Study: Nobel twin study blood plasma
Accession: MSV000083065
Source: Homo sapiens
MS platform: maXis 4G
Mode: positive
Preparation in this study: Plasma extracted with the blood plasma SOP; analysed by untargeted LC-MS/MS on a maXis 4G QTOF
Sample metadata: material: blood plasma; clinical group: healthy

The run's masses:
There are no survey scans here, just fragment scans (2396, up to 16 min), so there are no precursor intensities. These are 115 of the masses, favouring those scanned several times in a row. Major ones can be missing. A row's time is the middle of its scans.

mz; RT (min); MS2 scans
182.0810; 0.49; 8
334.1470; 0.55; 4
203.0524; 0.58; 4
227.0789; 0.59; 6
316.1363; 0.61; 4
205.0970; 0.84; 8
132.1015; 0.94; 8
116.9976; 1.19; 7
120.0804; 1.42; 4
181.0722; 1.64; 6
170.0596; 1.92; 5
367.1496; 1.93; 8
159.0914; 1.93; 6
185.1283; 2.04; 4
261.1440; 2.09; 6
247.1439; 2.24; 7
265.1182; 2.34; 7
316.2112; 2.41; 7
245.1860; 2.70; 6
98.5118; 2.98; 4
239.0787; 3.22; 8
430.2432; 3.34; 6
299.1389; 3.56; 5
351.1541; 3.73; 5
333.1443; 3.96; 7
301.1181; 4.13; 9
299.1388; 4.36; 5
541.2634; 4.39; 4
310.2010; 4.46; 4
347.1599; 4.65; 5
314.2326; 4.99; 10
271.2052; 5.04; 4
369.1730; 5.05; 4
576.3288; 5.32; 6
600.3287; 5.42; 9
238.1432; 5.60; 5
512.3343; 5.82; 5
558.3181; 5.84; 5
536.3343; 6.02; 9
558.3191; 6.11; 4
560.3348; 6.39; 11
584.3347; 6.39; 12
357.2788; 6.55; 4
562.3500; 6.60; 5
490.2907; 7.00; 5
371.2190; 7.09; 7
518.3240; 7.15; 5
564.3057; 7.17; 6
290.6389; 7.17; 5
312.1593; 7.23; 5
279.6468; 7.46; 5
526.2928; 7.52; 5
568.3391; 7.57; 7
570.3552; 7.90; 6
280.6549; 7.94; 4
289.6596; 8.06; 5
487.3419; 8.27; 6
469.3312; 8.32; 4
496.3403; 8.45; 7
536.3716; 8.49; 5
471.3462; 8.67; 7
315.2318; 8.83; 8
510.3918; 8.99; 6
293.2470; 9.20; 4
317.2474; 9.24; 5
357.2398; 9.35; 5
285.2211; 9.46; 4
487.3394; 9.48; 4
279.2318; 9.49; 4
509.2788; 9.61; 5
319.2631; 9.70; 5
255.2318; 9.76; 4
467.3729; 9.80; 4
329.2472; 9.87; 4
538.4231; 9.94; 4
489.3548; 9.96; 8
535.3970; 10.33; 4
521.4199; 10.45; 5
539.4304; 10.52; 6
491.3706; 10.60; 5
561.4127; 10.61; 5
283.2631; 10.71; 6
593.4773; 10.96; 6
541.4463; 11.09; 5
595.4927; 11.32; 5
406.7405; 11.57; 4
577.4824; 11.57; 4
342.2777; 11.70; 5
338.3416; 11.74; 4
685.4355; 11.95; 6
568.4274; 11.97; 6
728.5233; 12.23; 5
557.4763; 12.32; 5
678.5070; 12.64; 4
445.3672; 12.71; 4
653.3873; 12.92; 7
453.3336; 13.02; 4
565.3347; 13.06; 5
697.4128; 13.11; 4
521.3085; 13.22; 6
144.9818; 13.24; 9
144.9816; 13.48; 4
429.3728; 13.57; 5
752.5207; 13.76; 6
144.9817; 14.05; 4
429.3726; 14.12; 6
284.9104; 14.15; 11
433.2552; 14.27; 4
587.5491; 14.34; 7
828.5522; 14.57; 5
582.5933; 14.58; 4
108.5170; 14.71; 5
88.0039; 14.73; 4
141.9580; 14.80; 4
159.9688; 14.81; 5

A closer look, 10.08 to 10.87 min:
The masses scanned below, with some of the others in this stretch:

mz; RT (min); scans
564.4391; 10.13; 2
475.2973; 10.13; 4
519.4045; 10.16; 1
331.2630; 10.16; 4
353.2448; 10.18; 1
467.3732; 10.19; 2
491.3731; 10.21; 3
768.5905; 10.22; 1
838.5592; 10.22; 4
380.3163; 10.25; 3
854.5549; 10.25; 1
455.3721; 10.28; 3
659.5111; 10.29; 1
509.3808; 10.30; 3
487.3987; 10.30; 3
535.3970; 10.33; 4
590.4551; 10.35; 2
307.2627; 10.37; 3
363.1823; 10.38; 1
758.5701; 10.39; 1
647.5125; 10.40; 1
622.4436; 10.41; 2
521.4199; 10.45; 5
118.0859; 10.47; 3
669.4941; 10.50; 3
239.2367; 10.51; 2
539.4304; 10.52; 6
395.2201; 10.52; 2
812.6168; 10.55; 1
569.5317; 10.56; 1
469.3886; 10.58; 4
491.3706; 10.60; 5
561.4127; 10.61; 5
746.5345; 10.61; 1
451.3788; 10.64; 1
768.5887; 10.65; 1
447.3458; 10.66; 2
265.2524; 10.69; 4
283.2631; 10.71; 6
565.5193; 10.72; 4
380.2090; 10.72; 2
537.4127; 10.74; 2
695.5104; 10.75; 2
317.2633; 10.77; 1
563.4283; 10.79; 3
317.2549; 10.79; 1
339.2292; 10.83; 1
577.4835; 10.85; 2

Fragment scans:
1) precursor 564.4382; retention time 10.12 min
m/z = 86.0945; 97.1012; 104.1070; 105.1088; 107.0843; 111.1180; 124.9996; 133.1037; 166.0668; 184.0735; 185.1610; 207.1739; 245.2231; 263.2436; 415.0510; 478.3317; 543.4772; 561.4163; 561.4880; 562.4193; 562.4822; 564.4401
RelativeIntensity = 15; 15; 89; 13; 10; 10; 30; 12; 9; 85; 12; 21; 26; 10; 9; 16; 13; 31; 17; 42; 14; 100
Likely the lipid LPC O-22:1 (C30H62NO6P, [M+H]+).

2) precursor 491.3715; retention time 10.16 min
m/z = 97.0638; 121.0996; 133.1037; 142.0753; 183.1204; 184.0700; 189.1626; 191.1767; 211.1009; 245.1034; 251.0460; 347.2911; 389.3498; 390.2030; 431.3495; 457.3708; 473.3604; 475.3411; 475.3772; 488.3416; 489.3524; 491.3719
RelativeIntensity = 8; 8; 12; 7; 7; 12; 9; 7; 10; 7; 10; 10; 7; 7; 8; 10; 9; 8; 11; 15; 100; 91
The ion is C30H51O5+. This scan alone may not settle the call. Much of the strong signal is not assigned to this ion.

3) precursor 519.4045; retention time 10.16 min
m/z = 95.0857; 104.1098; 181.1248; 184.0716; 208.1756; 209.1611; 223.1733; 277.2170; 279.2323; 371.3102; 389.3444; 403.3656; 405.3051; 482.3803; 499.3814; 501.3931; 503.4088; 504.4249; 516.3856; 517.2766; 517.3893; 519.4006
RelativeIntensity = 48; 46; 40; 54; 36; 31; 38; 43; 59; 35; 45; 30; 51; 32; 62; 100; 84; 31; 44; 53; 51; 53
Precursor loses H2O to 501.3931. Fragments with one fitting formula: 95.0857 C7H11+.

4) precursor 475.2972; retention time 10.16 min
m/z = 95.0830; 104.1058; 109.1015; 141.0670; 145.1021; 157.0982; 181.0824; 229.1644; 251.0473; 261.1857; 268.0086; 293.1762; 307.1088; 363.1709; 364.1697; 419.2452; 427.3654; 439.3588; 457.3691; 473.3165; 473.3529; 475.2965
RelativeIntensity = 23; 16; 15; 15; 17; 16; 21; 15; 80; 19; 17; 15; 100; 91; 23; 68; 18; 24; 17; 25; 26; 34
Best ion formula, uncertain: C28H44O4P+.

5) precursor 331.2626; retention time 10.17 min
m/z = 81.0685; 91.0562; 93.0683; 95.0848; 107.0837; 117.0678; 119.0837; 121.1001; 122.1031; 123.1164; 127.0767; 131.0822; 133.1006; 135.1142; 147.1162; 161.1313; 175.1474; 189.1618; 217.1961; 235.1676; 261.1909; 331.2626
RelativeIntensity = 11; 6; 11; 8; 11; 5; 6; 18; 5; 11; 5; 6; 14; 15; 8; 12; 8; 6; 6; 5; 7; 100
The ion is C22H35O2+. This scan alone may not settle the call.

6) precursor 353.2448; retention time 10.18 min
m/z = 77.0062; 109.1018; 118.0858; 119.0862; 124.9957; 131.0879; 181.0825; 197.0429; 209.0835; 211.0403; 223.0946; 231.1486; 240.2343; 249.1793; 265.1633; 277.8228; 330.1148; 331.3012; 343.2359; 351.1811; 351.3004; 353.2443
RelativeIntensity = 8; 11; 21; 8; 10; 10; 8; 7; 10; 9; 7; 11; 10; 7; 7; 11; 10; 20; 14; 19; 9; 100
The ion is C22H34NaO2+. Another ion of the same compound would help confirm this. Much of the strong signal is not assigned to this ion.

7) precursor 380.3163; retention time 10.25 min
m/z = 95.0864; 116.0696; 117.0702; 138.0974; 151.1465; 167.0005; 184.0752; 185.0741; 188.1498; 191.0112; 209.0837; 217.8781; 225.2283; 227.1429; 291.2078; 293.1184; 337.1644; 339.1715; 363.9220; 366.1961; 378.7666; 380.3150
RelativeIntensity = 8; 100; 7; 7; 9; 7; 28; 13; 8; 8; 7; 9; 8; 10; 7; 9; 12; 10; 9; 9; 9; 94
The ion is C23H42NO3+.
Fragment ions: 380.3150 C23H42NO3+ precursor | 116.0696 C5H10NO2+

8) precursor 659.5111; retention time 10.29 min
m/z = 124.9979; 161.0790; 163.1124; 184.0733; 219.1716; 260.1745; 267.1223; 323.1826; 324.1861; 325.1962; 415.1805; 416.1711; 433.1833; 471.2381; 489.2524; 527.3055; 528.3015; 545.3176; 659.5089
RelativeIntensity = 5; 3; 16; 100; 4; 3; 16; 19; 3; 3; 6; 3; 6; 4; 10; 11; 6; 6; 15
sphingomyelin; SM 31:2;O2; C36H71N2O6P; [M+H]+.
Fragment ions: 659.5089 C36H72N2O6P+ precursor | 184.0733 C5H15NO4P+ | 124.9979 C4HN2O3+

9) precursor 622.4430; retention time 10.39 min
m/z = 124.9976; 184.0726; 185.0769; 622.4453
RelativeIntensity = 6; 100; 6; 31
Level 3: PC 24:0 | C32H64NO8P | [M+H]+.
Fragment ions: 622.4453 C32H65NO8P+ precursor | 184.0726 C5H15NO4P+

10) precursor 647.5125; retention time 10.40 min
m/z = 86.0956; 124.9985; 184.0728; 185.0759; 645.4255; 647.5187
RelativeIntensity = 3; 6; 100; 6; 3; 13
Level 3: SM 30:1;O2 | C35H71N2O6P | [M+H]+.
Fragment ions: 184.0728 C5H15NO4P+

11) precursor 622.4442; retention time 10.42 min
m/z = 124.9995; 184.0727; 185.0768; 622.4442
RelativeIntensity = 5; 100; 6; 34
Lipid: PC 24:0 (C32H64NO8P, [M+H]+). Sum composition; the individual chains are not resolved.
Fragment ions: 622.4442 C32H65NO8P+ precursor | 184.0727 C5H15NO4P+ | 124.9995 C2H6O4P+

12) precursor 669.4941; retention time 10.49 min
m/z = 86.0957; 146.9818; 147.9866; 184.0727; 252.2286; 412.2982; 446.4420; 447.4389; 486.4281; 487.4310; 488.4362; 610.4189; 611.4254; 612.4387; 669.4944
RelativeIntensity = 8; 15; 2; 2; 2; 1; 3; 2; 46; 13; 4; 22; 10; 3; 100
Ion C35H71N2NaO6P+, likely [M+Na]+ of C35H71N2O6P; structure open. Class: Sphingolipids.
Fragment ions: 669.4944 C35H71N2NaO6P+ precursor | 610.4189 C32H62NNaO6P+ (C3H9N lost) | 252.2286 C14H31NNaO+ | 146.9818 C2H5NaO4P+ | 86.0957 C5H12N+

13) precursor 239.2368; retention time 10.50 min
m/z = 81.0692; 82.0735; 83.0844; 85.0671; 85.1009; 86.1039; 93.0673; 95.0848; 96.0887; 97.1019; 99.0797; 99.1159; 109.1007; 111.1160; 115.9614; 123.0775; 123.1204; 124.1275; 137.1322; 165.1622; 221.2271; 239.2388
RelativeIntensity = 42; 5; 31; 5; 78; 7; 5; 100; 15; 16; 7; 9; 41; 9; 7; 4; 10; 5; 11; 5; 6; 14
The ion is C16H31O+. Class: Fatty Acyls.
Fragment ions: 239.2388 C16H31O+ precursor | 137.1322 C10H17+ (C6H14O lost) | 111.1160 C8H15+ (C8H16O lost) | 109.1007 C8H13+ (C8H18O lost) | 99.1159 C7H15+ (C9H16O lost) | 99.0797 C6H11O+ (C10H20 lost) | 97.1019 C7H13+ (C9H18O lost) | 95.0848 C7H11+ (C9H20O lost) | 85.1009 C6H13+ (C10H18O lost) | 83.0844 C6H11+ (C10H20O lost) | 81.0692 C6H9+ (C10H22O lost)

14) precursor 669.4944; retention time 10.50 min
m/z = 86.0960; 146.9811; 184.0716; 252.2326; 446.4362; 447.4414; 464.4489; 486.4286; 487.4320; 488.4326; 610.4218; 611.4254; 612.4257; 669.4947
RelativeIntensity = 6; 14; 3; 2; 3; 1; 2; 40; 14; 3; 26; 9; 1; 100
Ion C35H71N2NaO6P+, likely [M+Na]+ of C35H71N2O6P; structure open. Class: Sphingolipids.
Fragment ions: 669.4947 C35H71N2NaO6P+ precursor | 146.9811 C2H5NaO4P+ | 86.0960 C5H12N+

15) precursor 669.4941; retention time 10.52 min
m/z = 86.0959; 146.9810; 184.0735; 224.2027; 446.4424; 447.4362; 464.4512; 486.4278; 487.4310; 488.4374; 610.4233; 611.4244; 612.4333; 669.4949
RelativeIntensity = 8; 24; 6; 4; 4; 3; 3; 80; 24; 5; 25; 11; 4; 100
Ion C35H71N2NaO6P+, likely [M+Na]+ of C35H71N2O6P; structure open. Class: Sphingolipids.
Fragment ions: 669.4949 C35H71N2NaO6P+ precursor | 612.4333 C32H64NNaO6P+ (C3H7N lost) | 146.9810 C2H5NaO4P+ | 86.0959 C5H12N+

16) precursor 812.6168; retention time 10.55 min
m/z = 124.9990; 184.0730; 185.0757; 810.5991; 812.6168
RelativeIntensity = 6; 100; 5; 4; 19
PC 38:3, C46H86NO8P, [M+H]+; phosphatidylcholine by its class-specific fragments.
Fragment ions: 812.6168 C46H87NO8P+ precursor | 184.0730 C5H15NO4P+ | 124.9990 C2H6O4P+

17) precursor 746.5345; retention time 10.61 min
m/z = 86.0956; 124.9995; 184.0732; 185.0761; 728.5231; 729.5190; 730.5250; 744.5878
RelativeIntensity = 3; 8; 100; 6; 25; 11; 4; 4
A weak lead: PC 32:2;O, C40H76NO9P, [M+H]+.
Fragment ions: 728.5231 C40H75NO8P+ (H2O lost) | 184.0732 C5H15NO4P+ | 124.9995 C2H6O4P+

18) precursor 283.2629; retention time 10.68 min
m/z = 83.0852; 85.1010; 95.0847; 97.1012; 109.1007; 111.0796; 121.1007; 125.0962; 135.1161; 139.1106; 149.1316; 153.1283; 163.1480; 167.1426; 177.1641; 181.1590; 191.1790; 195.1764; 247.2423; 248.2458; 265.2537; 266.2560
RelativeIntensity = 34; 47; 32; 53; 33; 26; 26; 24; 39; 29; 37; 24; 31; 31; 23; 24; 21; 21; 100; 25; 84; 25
The ion is C18H35O2+.
Fragment ions: 247.2423 C18H31+ (2 H2O lost) | 181.1590 C12H21O+ (C6H14O lost) | 167.1426 C11H19O+ (C7H16O lost) | 149.1316 C11H17+ | 139.1106 C9H15O+ (C9H20O lost) | 135.1161 C10H15+ | 125.0962 C8H13O+ (C10H22O lost) | 121.1007 C9H13+ | 111.0796 C7H11O+ (C11H24O lost) | 109.1007 C8H13+ (C10H22O2 lost) | 97.1012 C7H13+ (C11H22O2 lost) | 95.0847 C7H11+ (C11H24O2 lost) | 85.1010 C6H13+ (C12H22O2 lost) | 83.0852 C6H11+

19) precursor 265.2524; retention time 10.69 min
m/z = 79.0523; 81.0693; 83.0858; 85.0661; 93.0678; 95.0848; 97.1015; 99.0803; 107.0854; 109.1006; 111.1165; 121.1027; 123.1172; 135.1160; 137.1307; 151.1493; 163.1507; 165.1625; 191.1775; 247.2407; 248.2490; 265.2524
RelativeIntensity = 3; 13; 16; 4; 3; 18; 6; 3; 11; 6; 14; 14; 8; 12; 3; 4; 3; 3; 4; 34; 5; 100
The ion is C18H33O+. Class: Fatty Acyls.
Fragment ions: 265.2524 C18H33O+ precursor | 247.2407 C18H31+ (H2O lost) | 165.1625 C12H21+ (C6H12O lost) | 135.1160 C10H15+ (C8H18O lost) | 123.1172 C9H15+ (C9H18O lost) | 111.1165 C8H15+ (C10H18O lost) | 109.1006 C8H13+ (C10H20O lost) | 107.0854 C8H11+ (C10H22O lost) | 99.0803 C6H11O+ (C12H22 lost) | 97.1015 C7H13+ (C11H20O lost) | 95.0848 C7H11+ (C11H22O lost) | 83.0858 C6H11+ (C12H22O lost) | 81.0693 C6H9+ (C12H24O lost)

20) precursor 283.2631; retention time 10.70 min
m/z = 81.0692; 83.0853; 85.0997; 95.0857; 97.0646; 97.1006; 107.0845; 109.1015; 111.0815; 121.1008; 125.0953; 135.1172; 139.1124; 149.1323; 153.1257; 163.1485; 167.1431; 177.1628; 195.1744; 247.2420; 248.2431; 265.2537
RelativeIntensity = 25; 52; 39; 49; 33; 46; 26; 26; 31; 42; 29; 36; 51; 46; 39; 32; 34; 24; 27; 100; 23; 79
The ion is C18H35O2+.
Fragment ions: 247.2420 C18H31+ (2 H2O lost) | 195.1744 C13H23O+ (C5H12O lost) | 167.1431 C11H19O+ (C7H16O lost) | 149.1323 C11H17+ | 135.1172 C10H15+ | 125.0953 C8H13O+ (C10H22O lost) | 121.1008 C9H13+ | 109.1015 C8H13+ (C10H22O2 lost) | 107.0845 C8H11+ | 97.1006 C7H13+ (C11H22O2 lost) | 97.0646 C6H9O+ (C12H26O lost) | 95.0857 C7H11+ (C11H24O2 lost) | 83.0853 C6H11+ | 81.0692 C6H9+

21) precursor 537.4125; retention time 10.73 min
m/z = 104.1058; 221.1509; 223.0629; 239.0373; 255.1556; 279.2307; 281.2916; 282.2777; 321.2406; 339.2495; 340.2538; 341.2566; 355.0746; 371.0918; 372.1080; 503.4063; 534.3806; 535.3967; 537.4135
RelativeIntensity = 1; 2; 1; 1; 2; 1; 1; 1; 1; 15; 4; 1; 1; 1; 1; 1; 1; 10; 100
Ion C30H58NaO6+, likely [M+Na]+ of C30H58O6; structure open.
Fragment ions: 537.4135 C30H58NaO6+ precursor | 339.2495 C18H36NaO4+ (C12H22O2 lost) | 255.1556 C12H24NaO4+ | 221.1509 C12H22NaO2+

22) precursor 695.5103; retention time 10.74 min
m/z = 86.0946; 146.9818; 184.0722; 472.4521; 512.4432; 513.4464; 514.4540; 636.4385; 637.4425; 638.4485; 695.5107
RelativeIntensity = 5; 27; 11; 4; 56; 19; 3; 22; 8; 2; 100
Ion C37H73N2NaO6P+, likely [M+Na]+ of C37H73N2O6P; structure open. Class: Sphingolipids.
Fragment ions: 695.5107 C37H73N2NaO6P+ precursor | 146.9818 C2H5NaO4P+

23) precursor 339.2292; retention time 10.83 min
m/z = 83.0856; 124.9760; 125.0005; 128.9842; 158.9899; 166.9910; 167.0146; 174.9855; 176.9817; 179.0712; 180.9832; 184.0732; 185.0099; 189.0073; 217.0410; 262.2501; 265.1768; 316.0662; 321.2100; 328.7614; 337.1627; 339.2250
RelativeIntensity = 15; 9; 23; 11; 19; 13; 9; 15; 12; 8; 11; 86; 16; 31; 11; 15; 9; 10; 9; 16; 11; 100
Fragments with one fitting formula: 83.0856 C6H11+.

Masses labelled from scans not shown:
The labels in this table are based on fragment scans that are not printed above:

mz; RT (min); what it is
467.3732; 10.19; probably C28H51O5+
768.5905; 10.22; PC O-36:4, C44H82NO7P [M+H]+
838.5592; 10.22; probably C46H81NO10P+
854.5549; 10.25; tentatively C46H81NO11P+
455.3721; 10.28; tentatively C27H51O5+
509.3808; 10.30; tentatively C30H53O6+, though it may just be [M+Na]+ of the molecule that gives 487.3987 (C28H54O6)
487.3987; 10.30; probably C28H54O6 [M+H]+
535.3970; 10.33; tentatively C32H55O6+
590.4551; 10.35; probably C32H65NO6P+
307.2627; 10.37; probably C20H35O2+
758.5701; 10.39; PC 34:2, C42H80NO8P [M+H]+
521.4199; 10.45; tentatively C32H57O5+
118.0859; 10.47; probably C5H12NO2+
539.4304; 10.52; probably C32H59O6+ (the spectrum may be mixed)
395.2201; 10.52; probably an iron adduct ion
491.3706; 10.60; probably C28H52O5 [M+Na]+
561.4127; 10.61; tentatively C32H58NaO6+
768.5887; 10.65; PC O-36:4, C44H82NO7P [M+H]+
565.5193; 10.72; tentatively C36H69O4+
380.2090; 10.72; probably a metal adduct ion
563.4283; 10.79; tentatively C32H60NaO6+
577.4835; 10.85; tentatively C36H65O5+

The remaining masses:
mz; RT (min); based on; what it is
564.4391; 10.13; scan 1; likely LPC O-22:1, C30H62NO6P [M+H]+
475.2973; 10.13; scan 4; tentatively C28H44O4P+
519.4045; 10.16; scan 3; unknown
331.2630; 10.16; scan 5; probably C22H35O2+
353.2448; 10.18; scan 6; probably C22H34NaO2+ (the spectrum may be mixed)
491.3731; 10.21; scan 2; probably C30H51O5+ (the spectrum may be mixed)
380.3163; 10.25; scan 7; C23H42NO3+
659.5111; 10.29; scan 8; SM 31:2;O2, C36H71N2O6P [M+H]+
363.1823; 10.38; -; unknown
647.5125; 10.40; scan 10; SM 30:1;O2, C35H71N2O6P [M+H]+
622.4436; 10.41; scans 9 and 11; PC 24:0, C32H64NO8P [M+H]+
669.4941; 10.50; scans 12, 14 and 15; probably C35H71N2O6P [M+Na]+
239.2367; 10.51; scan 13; C16H31O+
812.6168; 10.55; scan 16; PC 38:3, C46H86NO8P [M+H]+
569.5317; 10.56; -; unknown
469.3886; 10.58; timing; probably [M+H]+ of the molecule that gives 491.3706 (C28H52O5)
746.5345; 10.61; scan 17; tentatively PC 32:2;O, C40H76NO9P [M+H]+
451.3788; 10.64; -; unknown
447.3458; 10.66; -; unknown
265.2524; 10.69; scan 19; C18H33O+
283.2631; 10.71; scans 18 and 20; C18H35O2+
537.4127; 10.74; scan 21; probably C30H58O6 [M+Na]+
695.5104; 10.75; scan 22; probably C37H73N2O6P [M+Na]+
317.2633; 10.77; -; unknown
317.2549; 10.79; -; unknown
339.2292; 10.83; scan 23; unknown

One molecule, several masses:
- At 10.60 min, 2 masses probably come from one molecule, C28H52O5: 491.3706 [M+Na]+ and 469.3886 [M+H]+.